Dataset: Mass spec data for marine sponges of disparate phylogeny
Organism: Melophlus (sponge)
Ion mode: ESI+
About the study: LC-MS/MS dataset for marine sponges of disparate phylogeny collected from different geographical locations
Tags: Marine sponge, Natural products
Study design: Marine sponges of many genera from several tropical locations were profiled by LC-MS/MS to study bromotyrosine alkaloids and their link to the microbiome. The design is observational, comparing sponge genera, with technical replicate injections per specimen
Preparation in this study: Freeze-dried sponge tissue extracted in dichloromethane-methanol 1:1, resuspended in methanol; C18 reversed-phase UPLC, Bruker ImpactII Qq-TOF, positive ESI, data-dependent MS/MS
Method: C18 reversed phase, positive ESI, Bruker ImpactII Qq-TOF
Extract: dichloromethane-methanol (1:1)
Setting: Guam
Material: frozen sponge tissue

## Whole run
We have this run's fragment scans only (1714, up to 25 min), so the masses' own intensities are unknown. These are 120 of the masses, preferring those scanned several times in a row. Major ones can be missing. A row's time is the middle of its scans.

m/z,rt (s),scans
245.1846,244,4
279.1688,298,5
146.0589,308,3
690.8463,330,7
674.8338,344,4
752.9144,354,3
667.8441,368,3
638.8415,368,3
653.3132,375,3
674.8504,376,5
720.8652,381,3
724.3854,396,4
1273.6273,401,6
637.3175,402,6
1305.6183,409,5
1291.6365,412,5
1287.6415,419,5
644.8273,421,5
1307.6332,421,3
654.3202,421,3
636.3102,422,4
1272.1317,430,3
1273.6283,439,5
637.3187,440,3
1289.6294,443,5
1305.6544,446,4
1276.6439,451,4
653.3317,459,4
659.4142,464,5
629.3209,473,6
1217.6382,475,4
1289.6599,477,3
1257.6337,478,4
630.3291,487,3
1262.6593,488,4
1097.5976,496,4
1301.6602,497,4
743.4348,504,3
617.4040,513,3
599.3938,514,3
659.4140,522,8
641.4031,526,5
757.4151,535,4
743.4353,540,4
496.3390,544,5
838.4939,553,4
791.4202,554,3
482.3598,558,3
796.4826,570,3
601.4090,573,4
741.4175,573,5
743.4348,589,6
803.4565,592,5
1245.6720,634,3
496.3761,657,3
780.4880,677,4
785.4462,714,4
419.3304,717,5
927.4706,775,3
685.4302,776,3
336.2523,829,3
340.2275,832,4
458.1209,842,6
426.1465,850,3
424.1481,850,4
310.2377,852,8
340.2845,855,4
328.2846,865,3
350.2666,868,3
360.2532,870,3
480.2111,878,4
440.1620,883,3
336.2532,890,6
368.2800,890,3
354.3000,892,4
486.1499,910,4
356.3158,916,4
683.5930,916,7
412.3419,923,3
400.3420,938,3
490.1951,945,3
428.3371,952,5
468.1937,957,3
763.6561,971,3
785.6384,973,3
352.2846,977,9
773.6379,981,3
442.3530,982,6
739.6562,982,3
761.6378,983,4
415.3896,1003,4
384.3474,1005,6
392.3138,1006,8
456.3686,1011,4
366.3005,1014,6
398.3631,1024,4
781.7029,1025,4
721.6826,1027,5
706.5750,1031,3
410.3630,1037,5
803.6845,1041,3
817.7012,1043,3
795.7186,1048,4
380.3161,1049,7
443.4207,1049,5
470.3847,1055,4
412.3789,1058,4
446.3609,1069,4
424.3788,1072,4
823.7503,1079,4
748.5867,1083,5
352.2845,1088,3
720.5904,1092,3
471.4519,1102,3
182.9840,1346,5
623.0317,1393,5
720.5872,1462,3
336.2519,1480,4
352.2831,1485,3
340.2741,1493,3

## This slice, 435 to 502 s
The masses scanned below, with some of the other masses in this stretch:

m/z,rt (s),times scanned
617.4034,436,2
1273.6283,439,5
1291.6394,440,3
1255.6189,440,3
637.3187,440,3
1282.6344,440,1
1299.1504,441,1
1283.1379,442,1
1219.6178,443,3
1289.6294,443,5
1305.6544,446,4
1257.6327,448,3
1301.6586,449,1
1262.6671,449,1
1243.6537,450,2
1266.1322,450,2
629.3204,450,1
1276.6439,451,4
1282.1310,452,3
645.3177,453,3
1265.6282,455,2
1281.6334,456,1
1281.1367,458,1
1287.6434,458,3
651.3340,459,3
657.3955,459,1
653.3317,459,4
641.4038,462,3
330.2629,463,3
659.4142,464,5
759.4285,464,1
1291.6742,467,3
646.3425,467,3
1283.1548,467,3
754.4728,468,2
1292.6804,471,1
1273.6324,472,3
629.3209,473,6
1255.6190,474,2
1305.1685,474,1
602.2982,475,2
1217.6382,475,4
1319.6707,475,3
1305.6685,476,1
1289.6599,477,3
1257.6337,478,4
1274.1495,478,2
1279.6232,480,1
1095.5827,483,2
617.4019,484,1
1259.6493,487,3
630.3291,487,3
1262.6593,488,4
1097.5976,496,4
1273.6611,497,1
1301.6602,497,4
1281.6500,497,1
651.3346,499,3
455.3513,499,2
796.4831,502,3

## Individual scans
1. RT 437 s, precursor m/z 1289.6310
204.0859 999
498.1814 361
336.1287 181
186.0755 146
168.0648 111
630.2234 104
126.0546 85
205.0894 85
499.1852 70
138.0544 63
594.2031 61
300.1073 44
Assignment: Composition C61H97N2O27+; not identified further.
Annotated peaks:
126.0546: C6H8NO2+
138.0544: C7H8NO2+
168.0648: C8H10NO3+
186.0755: C8H12NO4+
204.0859: C8H14NO5+
300.1073: C13H18NO7+
336.1287: C13H22NO9+

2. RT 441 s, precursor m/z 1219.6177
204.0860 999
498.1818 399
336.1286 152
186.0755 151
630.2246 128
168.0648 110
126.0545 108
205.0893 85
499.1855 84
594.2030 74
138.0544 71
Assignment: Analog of Sarasinoside G (CC(=O)NC1C(OC2COC(OC3CCC4(C)C5=CCC6(C)C(C(C)CC(=O)C=C(C)C)CCC6(C)C5CCC4C3(C)C)C(OC3OC(COC4OCC(O)C(O)C4OC4OC(CO)C(O)C(O)C4O)C(O)C(O)C3NC(C)=O)C2O)OC(CO)C(O)C1O); mass difference -54.0470, -C4H6. That gives C58H94N2O25 ([M+H]+).
Annotated peaks:
126.0545: C6H8NO2+
138.0544: C7H8NO2+
168.0648: C8H10NO3+
186.0755: C8H12NO4+
204.0860: C8H14NO5+
336.1286: C13H22NO9+

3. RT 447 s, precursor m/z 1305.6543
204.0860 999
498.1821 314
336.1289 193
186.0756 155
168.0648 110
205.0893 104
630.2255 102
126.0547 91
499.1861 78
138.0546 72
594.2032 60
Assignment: Composition C62H101N2O27+; not identified further.
Annotated peaks:
126.0547: C6H8NO2+
138.0546: C7H8NO2+
168.0648: C8H10NO3+
186.0756: C8H12NO4+
204.0860: C8H14NO5+
336.1289: C13H22NO9+

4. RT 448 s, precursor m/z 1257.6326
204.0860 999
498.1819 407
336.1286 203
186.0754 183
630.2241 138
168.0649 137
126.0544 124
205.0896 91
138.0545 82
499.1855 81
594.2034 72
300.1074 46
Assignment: Level 2: Sarasinoside B2/B3 | C61H96N2O25 | [M+H]+ | CC(=O)NC1C(OC2COC(OC3CCC4(C)C5=CCC6(C)C(CCC6C(C)CC(=O)C=C(C)C)C5=CCC4C3(C)C)C(OC3OC(COC4OCC(O)C(O)C4OC4OC(CO)C(O)C(O)C4O)C(O)C(O)C3NC(C)=O)C2O)OC(CO)C(O)C1O Regioisomers cannot be ruled out by MS2. Compound class: Lipids and lipid-like molecules / Steroids and steroid derivatives.
Annotated peaks:
126.0544: C6H8NO2+
138.0545: C7H8NO2+
168.0649: C8H10NO3+
186.0754: C8H12NO4+
204.0860: C8H14NO5+
300.1074: C13H18NO7+
336.1286: C13H22NO9+

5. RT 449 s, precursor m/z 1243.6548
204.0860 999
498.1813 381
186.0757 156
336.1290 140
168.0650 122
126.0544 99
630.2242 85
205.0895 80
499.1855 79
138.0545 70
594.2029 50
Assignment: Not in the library, but it fragments like Sarasinoside B2/B3 (CC(=O)NC1C(OC2COC(OC3CCC4(C)C5=CCC6(C)C(CCC6C(C)CC(=O)C=C(C)C)C5=CCC4C3(C)C)C(OC3OC(COC4OCC(O)C(O)C4OC4OC(CO)C(O)C(O)C4O)C(O)C(O)C3NC(C)=O)C2O)OC(CO)C(O)C1O) offset by -13.9793 = +H2 -O. Likely C61H98N2O24, observed as [M+H]+. Reads as a carbonyl reduced to CH2.
Annotated peaks:
126.0544: C6H8NO2+
138.0545: C7H8NO2+
168.0650: C8H10NO3+
186.0757: C8H12NO4+
204.0860: C8H14NO5+
336.1290: C13H22NO9+

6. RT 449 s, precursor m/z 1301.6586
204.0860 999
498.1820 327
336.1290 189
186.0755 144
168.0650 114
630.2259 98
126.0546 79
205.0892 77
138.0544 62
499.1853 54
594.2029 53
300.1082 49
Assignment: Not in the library, but it fragments like Sarasinoside M2 (CC(=O)NC1C(OC2COC(OC3CCC4(C)C5=CCC6(C)C(=C(CCC4C3(C)C)O5)CCC6C(C)CC(=O)C=C(C)C)C(OC3OC(COC4OCC(O)C(O)C4OC4OC(CO)C(O)C(O)C4O)C(O)C(O)C3NC(C)=O)C2O)OC(CO)C(O)C1O) offset by +28.0313 = +C2H4. Formula C63H100N2O26, [M+H]+.
Annotated peaks:
126.0546: C6H8NO2+
138.0544: C7H8NO2+
168.0650: C8H10NO3+
186.0755: C8H12NO4+
204.0860: C8H14NO5+
300.1082: C13H18NO7+
336.1290: C13H22NO9+

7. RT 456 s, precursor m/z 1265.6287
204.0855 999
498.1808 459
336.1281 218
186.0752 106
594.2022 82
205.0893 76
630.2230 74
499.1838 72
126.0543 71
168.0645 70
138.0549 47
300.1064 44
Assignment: Best ion formula, uncertain: C61H98N2NaO24+. Another ion of the same compound would help confirm this.
Annotated peaks:
126.0543: C6H8NO2+
138.0549: C7H8NO2+
168.0645: C8H10NO3+
186.0752: C8H12NO4+
204.0855: C8H14NO5+

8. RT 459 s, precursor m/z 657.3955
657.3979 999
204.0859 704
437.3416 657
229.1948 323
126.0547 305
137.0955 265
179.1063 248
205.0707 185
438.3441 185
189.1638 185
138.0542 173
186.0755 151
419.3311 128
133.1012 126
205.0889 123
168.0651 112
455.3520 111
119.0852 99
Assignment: Tentative formulas, best first: C33H57N2O11+, score 0.10. Small ions: 133.1012 C10H13+, 119.0852 C9H11+.

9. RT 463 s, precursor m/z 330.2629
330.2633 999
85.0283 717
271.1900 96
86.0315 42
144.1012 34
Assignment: CAR 11:0, C18H35NO4, [M+H]+; acylcarnitine by its class-specific fragments.
Annotated peaks:
85.0283: C4H5O2+
144.1012: C7H14NO2+
271.1900: C15H27O4+
330.2633: C18H36NO4+ (precursor)

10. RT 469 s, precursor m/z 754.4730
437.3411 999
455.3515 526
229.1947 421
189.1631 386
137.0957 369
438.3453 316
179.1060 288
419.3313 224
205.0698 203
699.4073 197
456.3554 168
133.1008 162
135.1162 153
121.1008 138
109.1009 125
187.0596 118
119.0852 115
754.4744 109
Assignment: [M+NH4]+ of C40H64O12; a weak lead is CC(=O)OC(C=C(C)C(O)CC1C(C)=CCC(=O)C1(C)C)CC=C(C)CCC1C(C)(OC(C)=O)CCC(OC2OC(CO)C(O)C(O)C2O)C1(C)C or something close to it. Class: Prenol lipids.
Ranked candidates for C40H64O12 [M+NH4]+:
CC(=O)OC(C=C(C)C(O)CC1C(C)=CCC(=O)C1(C)C)CC=C(C)CCC1C(C)(OC(C)=O)CCC(OC2OC(CO)C(O)C(O)C2O)C1(C)C: 0.19
pouoside B, CC(=O)OC(CC1C(C)=CCC(=O)C1(C)C)C(C)=CC(O)CC=C(C)CCC1C(C)(OC(C)=O)CCC(OC2OC(CO)C(O)C(O)C2O)C1(C)C: 0.06
none of these: 0.75
Annotated peaks:
109.1009: C8H13+
119.0852: C9H11+
121.1008: C9H13+
133.1008: C10H13+
135.1162: C10H15+
137.0957: C9H13O+
179.1060: C11H15O2+
187.0596: C8H11O5+
189.1631: C14H21+
205.0698: C8H13O6+
229.1947: C17H25+
437.3411: C30H45O2+
455.3515: C30H47O3+
754.4744: C40H68NO12+ (precursor)

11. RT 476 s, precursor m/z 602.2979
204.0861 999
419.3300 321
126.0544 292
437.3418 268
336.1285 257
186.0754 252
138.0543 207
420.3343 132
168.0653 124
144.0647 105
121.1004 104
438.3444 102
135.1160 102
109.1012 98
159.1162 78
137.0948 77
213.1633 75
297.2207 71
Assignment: Tentative formulas, best first: C29H50NO8P2+, score 0.17. Small ions: 159.1162 C12H15+, 144.0647 C6H10NO3+, 135.1160 C10H15+, 121.1004 C9H13+, 109.1012 C8H13+.

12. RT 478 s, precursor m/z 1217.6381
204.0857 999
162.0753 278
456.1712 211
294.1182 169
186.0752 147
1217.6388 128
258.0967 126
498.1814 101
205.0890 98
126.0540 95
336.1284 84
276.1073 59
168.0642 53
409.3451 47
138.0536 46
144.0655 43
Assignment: Best formula C59H96N2O24 as [M+H]+; not identified further.
Annotated peaks:
126.0540: C6H8NO2+
138.0536: C7H8NO2+
144.0655: C6H10NO3+
162.0753: C6H12NO4+
168.0642: C8H10NO3+
186.0752: C8H12NO4+
204.0857: C8H14NO5+
258.0967: C11H16NO6+
276.1073: C11H18NO7+
294.1182: C11H20NO8+
336.1284: C13H22NO9+
409.3451: C29H45O+
1217.6388: C59H97N2O24+ (precursor)

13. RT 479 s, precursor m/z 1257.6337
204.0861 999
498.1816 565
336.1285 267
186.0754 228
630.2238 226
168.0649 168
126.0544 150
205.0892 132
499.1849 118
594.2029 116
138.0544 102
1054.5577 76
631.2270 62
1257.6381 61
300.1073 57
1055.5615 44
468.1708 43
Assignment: [M+H]+, C61H96N2O25, CC(=O)NC1C(OC2COC(OC3CCC4(C)C5=CCC6(C)C(CCC6C(C)CC(=O)C=C(C)C)C5=CCC4C3(C)C)C(OC3OC(COC4OCC(O)C(O)C4OC4OC(CO)C(O)C(O)C4O)C(O)C(O)C3NC(C)=O)C2O)OC(CO)C(O)C1O, Sarasinoside B2/B3 [level 2] Stereochemistry is not determined. Class: Lipids and lipid-like molecules > Steroids and steroid derivatives.
Annotated peaks:
126.0544: C6H8NO2+
138.0544: C7H8NO2+
168.0649: C8H10NO3+
186.0754: C8H12NO4+
204.0861: C8H14NO5+
300.1073: C13H18NO7+
336.1285: C13H22NO9+
1054.5577: C53H84NO20+
1257.6381: C61H97N2O25+ (precursor)

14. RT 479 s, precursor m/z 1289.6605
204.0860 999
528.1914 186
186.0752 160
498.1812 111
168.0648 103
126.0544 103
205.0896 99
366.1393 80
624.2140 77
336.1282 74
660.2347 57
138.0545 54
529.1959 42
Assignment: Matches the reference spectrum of Sarasinoside A1. Formula C62H100N2O26, ion [M+H]+, structure CC(=O)NC1C(OC2COC(OC3CCC4(C)C5=C(CCC4C3(C)C)C3CCC(C(C)CC(=O)C=C(C)C)C3(C)CC5)C(OC3OC(COC4OC(CO)C(O)C(O)C4OC4OC(CO)C(O)C(O)C4O)C(O)C(O)C3NC(C)=O)C2O)OC(CO)C(O)C1O. Regioisomers cannot be ruled out by MS2. Compound class: Prenol lipids.
Annotated peaks:
126.0544: C6H8NO2+
138.0545: C7H8NO2+
168.0648: C8H10NO3+
186.0752: C8H12NO4+
204.0860: C8H14NO5+
336.1282: C13H22NO9+
366.1393: C14H24NO10+

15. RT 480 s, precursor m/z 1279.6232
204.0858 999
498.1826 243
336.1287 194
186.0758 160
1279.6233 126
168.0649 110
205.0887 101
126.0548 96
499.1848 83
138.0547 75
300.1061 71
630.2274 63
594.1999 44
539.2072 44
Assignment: Appears at about the same time as scan 13, and the two masses fit one molecule, C61H96N2O25, as [M+H]+ there and [M+Na]+ here. Likely Sarasinoside B2/B3, CC(=O)NC1C(OC2COC(OC3CCC4(C)C5=CCC6(C)C(CCC6C(C)CC(=O)C=C(C)C)C5=CCC4C3(C)C)C(OC3OC(COC4OCC(O)C(O)C4OC4OC(CO)C(O)C(O)C4O)C(O)C(O)C3NC(C)=O)C2O)OC(CO)C(O)C1O or a close isomer (C61H96N2O25, [M+Na]+). Class: Steroids and steroid derivatives. Another ion of the same compound would help confirm this.
Annotated peaks:
126.0548: C6H8NO2+
138.0547: C7H8NO2+
168.0649: C8H10NO3+
186.0758: C8H12NO4+
204.0858: C8H14NO5+
336.1287: C13H22NO9+
1279.6233: C61H96N2NaO25+ (precursor)

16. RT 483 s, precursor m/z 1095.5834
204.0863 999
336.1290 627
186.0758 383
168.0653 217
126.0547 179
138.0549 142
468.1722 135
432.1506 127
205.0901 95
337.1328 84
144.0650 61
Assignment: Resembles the [M]+ spectrum of Sarasinoside C1 (CC(=O)NC1C(OC2C(OC3CCC4(C)C5=C(CCC4C3(C)C)C3CCC(C(C)CC(=O)C=C(C)C)C3(C)CC5)OCC(OC3OC(CO)C(O)C(O)C3[NH2+]C(C)=O)C2O)OC(COC2OCC(O)C(O)C2O)C(O)C1O, m/z 1097.6003); the precursor differs by -H2. Ion formula C55H87N2O20+.
Annotated peaks:
126.0547: C6H8NO2+
138.0549: C7H8NO2+
144.0650: C6H10NO3+
168.0653: C8H10NO3+
186.0758: C8H12NO4+
204.0863: C8H14NO5+
336.1290: C13H22NO9+
432.1506: C18H26NO11+

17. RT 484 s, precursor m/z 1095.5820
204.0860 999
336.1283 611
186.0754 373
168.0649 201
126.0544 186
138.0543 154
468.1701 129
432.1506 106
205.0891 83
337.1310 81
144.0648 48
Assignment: Level 3: related to the [M]+ ion of Sarasinoside C1, CC(=O)NC1C(OC2C(OC3CCC4(C)C5=C(CCC4C3(C)C)C3CCC(C(C)CC(=O)C=C(C)C)C3(C)CC5)OCC(OC3OC(CO)C(O)C(O)C3[NH2+]C(C)=O)C2O)OC(COC2OCC(O)C(O)C2O)C(O)C1O, with -H2 (-2.0157 Da). Ion formula C55H87N2O20+.
Annotated peaks:
126.0544: C6H8NO2+
138.0543: C7H8NO2+
144.0648: C6H10NO3+
168.0649: C8H10NO3+
186.0754: C8H12NO4+
204.0860: C8H14NO5+
336.1283: C13H22NO9+
432.1506: C18H26NO11+

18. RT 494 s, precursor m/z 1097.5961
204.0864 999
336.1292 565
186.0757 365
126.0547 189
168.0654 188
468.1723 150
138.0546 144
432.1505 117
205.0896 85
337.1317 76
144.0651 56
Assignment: Composition C55H89N2O20+; not identified further. Class: Organooxygen compounds.
Annotated peaks:
126.0547: C6H8NO2+
138.0546: C7H8NO2+
144.0651: C6H10NO3+
168.0654: C8H10NO3+
186.0757: C8H12NO4+
204.0864: C8H14NO5+
336.1292: C13H22NO9+
432.1505: C18H26NO11+

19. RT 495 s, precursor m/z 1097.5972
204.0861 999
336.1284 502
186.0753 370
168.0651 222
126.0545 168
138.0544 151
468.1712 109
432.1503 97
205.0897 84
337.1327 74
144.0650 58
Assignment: Composition C55H89N2O20+; not identified further. Class: Organooxygen compounds.
Annotated peaks:
126.0545: C6H8NO2+
138.0544: C7H8NO2+
144.0650: C6H10NO3+
168.0651: C8H10NO3+
186.0753: C8H12NO4+
204.0861: C8H14NO5+
336.1284: C13H22NO9+
432.1503: C18H26NO11+

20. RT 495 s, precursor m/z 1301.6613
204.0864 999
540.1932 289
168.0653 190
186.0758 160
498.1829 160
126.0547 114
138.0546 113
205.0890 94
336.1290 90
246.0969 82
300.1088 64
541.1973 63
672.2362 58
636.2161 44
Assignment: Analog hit: Sarasinoside A1 | CC(=O)NC1C(OC2COC(OC3CCC4(C)C5=C(CCC4C3(C)C)C3CCC(C(C)CC(=O)C=C(C)C)C3(C)CC5)C(OC3OC(COC4OC(CO)C(O)C(O)C4OC4OC(CO)C(O)C(O)C4O)C(O)C(O)C3NC(C)=O)C2O)OC(CO)C(O)C1O | [M+H]+ | delta +12.0000 | +C. Ion C63H101N2O26+, neutral C63H100N2O26. Treat the relationship as a lead only.
Annotated peaks:
126.0547: C6H8NO2+
138.0546: C7H8NO2+
168.0653: C8H10NO3+
186.0758: C8H12NO4+
204.0864: C8H14NO5+
300.1088: C13H18NO7+
336.1290: C13H22NO9+

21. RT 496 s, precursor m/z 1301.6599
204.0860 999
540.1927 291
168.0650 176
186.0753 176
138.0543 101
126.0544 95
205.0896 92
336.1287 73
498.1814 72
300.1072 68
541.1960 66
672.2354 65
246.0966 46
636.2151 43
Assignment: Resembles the [M+H]+ spectrum of Sarasinoside B1 (CC(=O)NC1C(OC2COC(OC3CCC4(C)C5=C(CCC4C3(C)C)C3CCC(C(C)CC(=O)C=C(C)C)C3(C)CC5)C(OC3OC(COC4OCC(O)C(O)C4OC4OC(CO)C(O)C(O)C4O)C(O)C(O)C3NC(C)=O)C2O)OC(CO)C(O)C1O, m/z 1259.6531); the precursor differs by +C2H2O. Formula C63H100N2O26, [M+H]+. The formula is firmer than the structure.
Annotated peaks:
126.0544: C6H8NO2+
138.0543: C7H8NO2+
168.0650: C8H10NO3+
186.0753: C8H12NO4+
204.0860: C8H14NO5+
246.0966: C10H16NO6+
300.1072: C13H18NO7+
336.1287: C13H22NO9+

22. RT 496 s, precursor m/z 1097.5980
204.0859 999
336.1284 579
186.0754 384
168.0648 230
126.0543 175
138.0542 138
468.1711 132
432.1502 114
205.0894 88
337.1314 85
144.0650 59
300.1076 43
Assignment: Composition C55H89N2O20+; not identified further. Class: Organooxygen compounds.
Annotated peaks:
126.0543: C6H8NO2+
138.0542: C7H8NO2+
144.0650: C6H10NO3+
168.0648: C8H10NO3+
186.0754: C8H12NO4+
204.0859: C8H14NO5+
300.1076: C13H18NO7+
336.1284: C13H22NO9+
432.1502: C18H26NO11+

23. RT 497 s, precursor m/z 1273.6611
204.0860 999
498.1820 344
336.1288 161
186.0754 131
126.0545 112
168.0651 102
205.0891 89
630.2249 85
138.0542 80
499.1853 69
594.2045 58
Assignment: Composition C62H101N2O25+; not identified further.
Annotated peaks:
126.0545: C6H8NO2+
138.0542: C7H8NO2+
168.0651: C8H10NO3+
186.0754: C8H12NO4+
204.0860: C8H14NO5+
336.1288: C13H22NO9+

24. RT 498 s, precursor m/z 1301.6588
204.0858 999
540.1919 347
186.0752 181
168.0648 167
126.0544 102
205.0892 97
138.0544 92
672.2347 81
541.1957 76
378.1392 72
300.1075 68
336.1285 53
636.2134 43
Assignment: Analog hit: Sarasinoside A1 | CC(=O)NC1C(OC2COC(OC3CCC4(C)C5=C(CCC4C3(C)C)C3CCC(C(C)CC(=O)C=C(C)C)C3(C)CC5)C(OC3OC(COC4OC(CO)C(O)C(O)C4OC4OC(CO)C(O)C(O)C4O)C(O)C(O)C3NC(C)=O)C2O)OC(CO)C(O)C1O | [M+H]+ | delta +12.0000 | +C. Formula C63H100N2O26, [M+H]+.
Annotated peaks:
126.0544: C6H8NO2+
138.0544: C7H8NO2+
168.0648: C8H10NO3+
186.0752: C8H12NO4+
204.0858: C8H14NO5+
300.1075: C13H18NO7+
336.1285: C13H22NO9+
378.1392: C15H24NO10+

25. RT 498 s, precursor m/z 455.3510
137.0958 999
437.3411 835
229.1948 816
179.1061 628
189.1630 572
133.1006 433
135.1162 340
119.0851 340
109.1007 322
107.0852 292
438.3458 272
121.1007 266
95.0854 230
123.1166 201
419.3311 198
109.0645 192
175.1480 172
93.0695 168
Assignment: Composition C30H47O3+; not identified further. Class: Prenol lipids.
Annotated peaks:
93.0695: C7H9+
95.0854: C7H11+
107.0852: C8H11+
109.0645: C7H9O+
109.1007: C8H13+
119.0851: C9H11+
121.1007: C9H13+
123.1166: C9H15+
133.1006: C10H13+
135.1162: C10H15+
137.0958: C9H13O+
175.1480: C13H19+
179.1061: C11H15O2+
189.1630: C14H21+
229.1948: C17H25+
419.3311: C30H43O+
437.3411: C30H45O2+

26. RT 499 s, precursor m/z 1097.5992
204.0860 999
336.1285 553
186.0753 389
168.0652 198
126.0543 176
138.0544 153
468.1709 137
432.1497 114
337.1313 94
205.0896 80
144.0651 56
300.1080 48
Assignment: Composition C55H89N2O20+; not identified further. Class: Organooxygen compounds.
Annotated peaks:
126.0543: C6H8NO2+
138.0544: C7H8NO2+
144.0651: C6H10NO3+
168.0652: C8H10NO3+
186.0753: C8H12NO4+
204.0860: C8H14NO5+
300.1080: C13H18NO7+
336.1285: C13H22NO9+
432.1497: C18H26NO11+

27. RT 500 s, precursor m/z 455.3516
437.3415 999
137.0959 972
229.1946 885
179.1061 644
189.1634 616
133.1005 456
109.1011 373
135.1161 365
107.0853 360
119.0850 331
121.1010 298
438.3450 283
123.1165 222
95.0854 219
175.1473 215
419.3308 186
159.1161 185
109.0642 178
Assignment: Composition C30H47O3+; not identified further. Class: Prenol lipids.
Annotated peaks:
95.0854: C7H11+
107.0853: C8H11+
109.0642: C7H9O+
109.1011: C8H13+
119.0850: C9H11+
121.1010: C9H13+
123.1165: C9H15+
133.1005: C10H13+
135.1161: C10H15+
137.0959: C9H13O+
159.1161: C12H15+
175.1473: C13H19+
179.1061: C11H15O2+
189.1634: C14H21+
229.1946: C17H25+
419.3308: C30H43O+
437.3415: C30H45O2+

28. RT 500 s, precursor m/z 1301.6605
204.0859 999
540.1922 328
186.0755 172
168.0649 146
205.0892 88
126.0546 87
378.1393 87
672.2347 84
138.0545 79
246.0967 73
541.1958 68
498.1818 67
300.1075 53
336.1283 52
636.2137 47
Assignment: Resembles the [M+H]+ spectrum of Sarasinoside A1 (CC(=O)NC1C(OC2COC(OC3CCC4(C)C5=C(CCC4C3(C)C)C3CCC(C(C)CC(=O)C=C(C)C)C3(C)CC5)C(OC3OC(COC4OC(CO)C(O)C(O)C4OC4OC(CO)C(O)C(O)C4O)C(O)C(O)C3NC(C)=O)C2O)OC(CO)C(O)C1O, m/z 1289.6637); the precursor differs by +C. Likely C63H100N2O26, observed as [M+H]+.
Annotated peaks:
126.0546: C6H8NO2+
138.0545: C7H8NO2+
168.0649: C8H10NO3+
186.0755: C8H12NO4+
204.0859: C8H14NO5+
300.1075: C13H18NO7+
336.1283: C13H22NO9+
378.1393: C15H24NO10+

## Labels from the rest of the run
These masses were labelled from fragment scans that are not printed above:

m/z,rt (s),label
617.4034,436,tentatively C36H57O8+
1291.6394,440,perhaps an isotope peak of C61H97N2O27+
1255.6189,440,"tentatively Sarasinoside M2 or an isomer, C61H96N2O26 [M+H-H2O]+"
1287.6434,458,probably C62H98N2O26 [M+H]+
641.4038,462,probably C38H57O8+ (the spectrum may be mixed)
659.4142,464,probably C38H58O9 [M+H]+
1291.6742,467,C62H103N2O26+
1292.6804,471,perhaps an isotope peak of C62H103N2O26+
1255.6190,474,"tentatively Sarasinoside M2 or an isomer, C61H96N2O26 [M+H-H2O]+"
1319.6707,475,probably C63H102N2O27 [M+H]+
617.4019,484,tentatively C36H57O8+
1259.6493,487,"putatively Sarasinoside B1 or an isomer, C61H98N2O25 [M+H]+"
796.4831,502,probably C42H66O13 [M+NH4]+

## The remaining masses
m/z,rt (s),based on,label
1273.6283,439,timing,probably [M+H]+ of the molecule that gives 1255.6189 (tentatively Sarasinoside M2 or an isomer)
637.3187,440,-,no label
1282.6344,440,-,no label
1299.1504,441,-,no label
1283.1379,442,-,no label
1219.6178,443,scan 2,probably C58H94N2O25 [M+H]+
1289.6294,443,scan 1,C61H97N2O27+
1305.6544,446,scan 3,C62H101N2O27+
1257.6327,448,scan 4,"putatively Sarasinoside B2/B3 or an isomer, C61H96N2O25 [M+H]+"
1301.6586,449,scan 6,probably C63H100N2O26 [M+H]+
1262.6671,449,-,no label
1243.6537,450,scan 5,probably C61H98N2O24 [M+H]+
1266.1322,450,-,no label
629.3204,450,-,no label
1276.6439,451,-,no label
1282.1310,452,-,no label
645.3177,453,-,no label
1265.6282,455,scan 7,tentatively C61H98N2NaO24+
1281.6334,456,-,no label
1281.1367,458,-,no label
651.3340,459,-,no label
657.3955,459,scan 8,no label
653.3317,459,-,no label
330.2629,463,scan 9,"CAR 11:0, C18H35NO4 [M+H]+"
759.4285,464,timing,probably [M+Na]+ of the molecule that gives 754.4728 (C40H64O12)
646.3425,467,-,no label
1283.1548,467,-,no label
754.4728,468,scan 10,"tentatively CC(=O)OC(C=C(C)C(O)CC1C(C)=CCC(=O)C1(C)C)CC=C(C)CCC1C(C)(OC(C)=O)CCC(OC2OC(CO)C(O)C(O)C2O)C1(C)C or an isomer, C40H64O12 [M+NH4]+"
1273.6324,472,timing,probably [M+H]+ of the molecule that gives 1255.6190 (tentatively Sarasinoside M2 or an isomer)
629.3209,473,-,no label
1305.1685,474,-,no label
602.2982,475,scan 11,no label
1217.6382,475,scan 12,probably C59H96N2O24 [M+H]+
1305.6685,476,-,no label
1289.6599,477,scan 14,"putatively Sarasinoside A1 or an isomer, C62H100N2O26 [M+H]+"
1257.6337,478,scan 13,"putatively Sarasinoside B2/B3 or an isomer, C61H96N2O25 [M+H]+"
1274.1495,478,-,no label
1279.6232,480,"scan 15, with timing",probably [M+Na]+ of the molecule that gives 1257.6337 (putatively Sarasinoside B2/B3 or an isomer)
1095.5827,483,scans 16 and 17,C55H87N2O20+
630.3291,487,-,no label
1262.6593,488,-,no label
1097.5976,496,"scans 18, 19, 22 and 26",C55H89N2O20+
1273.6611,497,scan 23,C62H101N2O25+
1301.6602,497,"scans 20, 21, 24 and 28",probably C63H100N2O26 [M+H]+
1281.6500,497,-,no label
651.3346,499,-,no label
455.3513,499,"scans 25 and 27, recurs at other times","C30H47O3+ (perhaps background, or a peak's tail)"

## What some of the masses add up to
- At 440 s, 2 masses probably come from one molecule, tentatively Sarasinoside M2 or an isomer (C61H96N2O26): 1255.6189 [M+H-H2O]+ and 1273.6283 [M+H]+.
- At 468 s, 2 masses probably come from one molecule, tentatively CC(=O)OC(C=C(C)C(O)CC1C(C)=CCC(=O)C1(C)C)CC=C(C)CCC1C(C)(OC(C)=O)CCC(OC2OC(CO)C(O)C(O)C2O)C1(C)C or an isomer (C40H64O12): 754.4728 [M+NH4]+ and 759.4285 [M+Na]+.
- At 474 s, 2 masses probably come from one molecule, tentatively Sarasinoside M2 or an isomer (C61H96N2O26): 1255.6190 [M+H-H2O]+ and 1273.6324 [M+H]+.
- At 478 s, 2 masses probably come from one molecule, putatively Sarasinoside B2/B3 or an isomer (C61H96N2O25): 1257.6337 [M+H]+ and 1279.6232 [M+Na]+.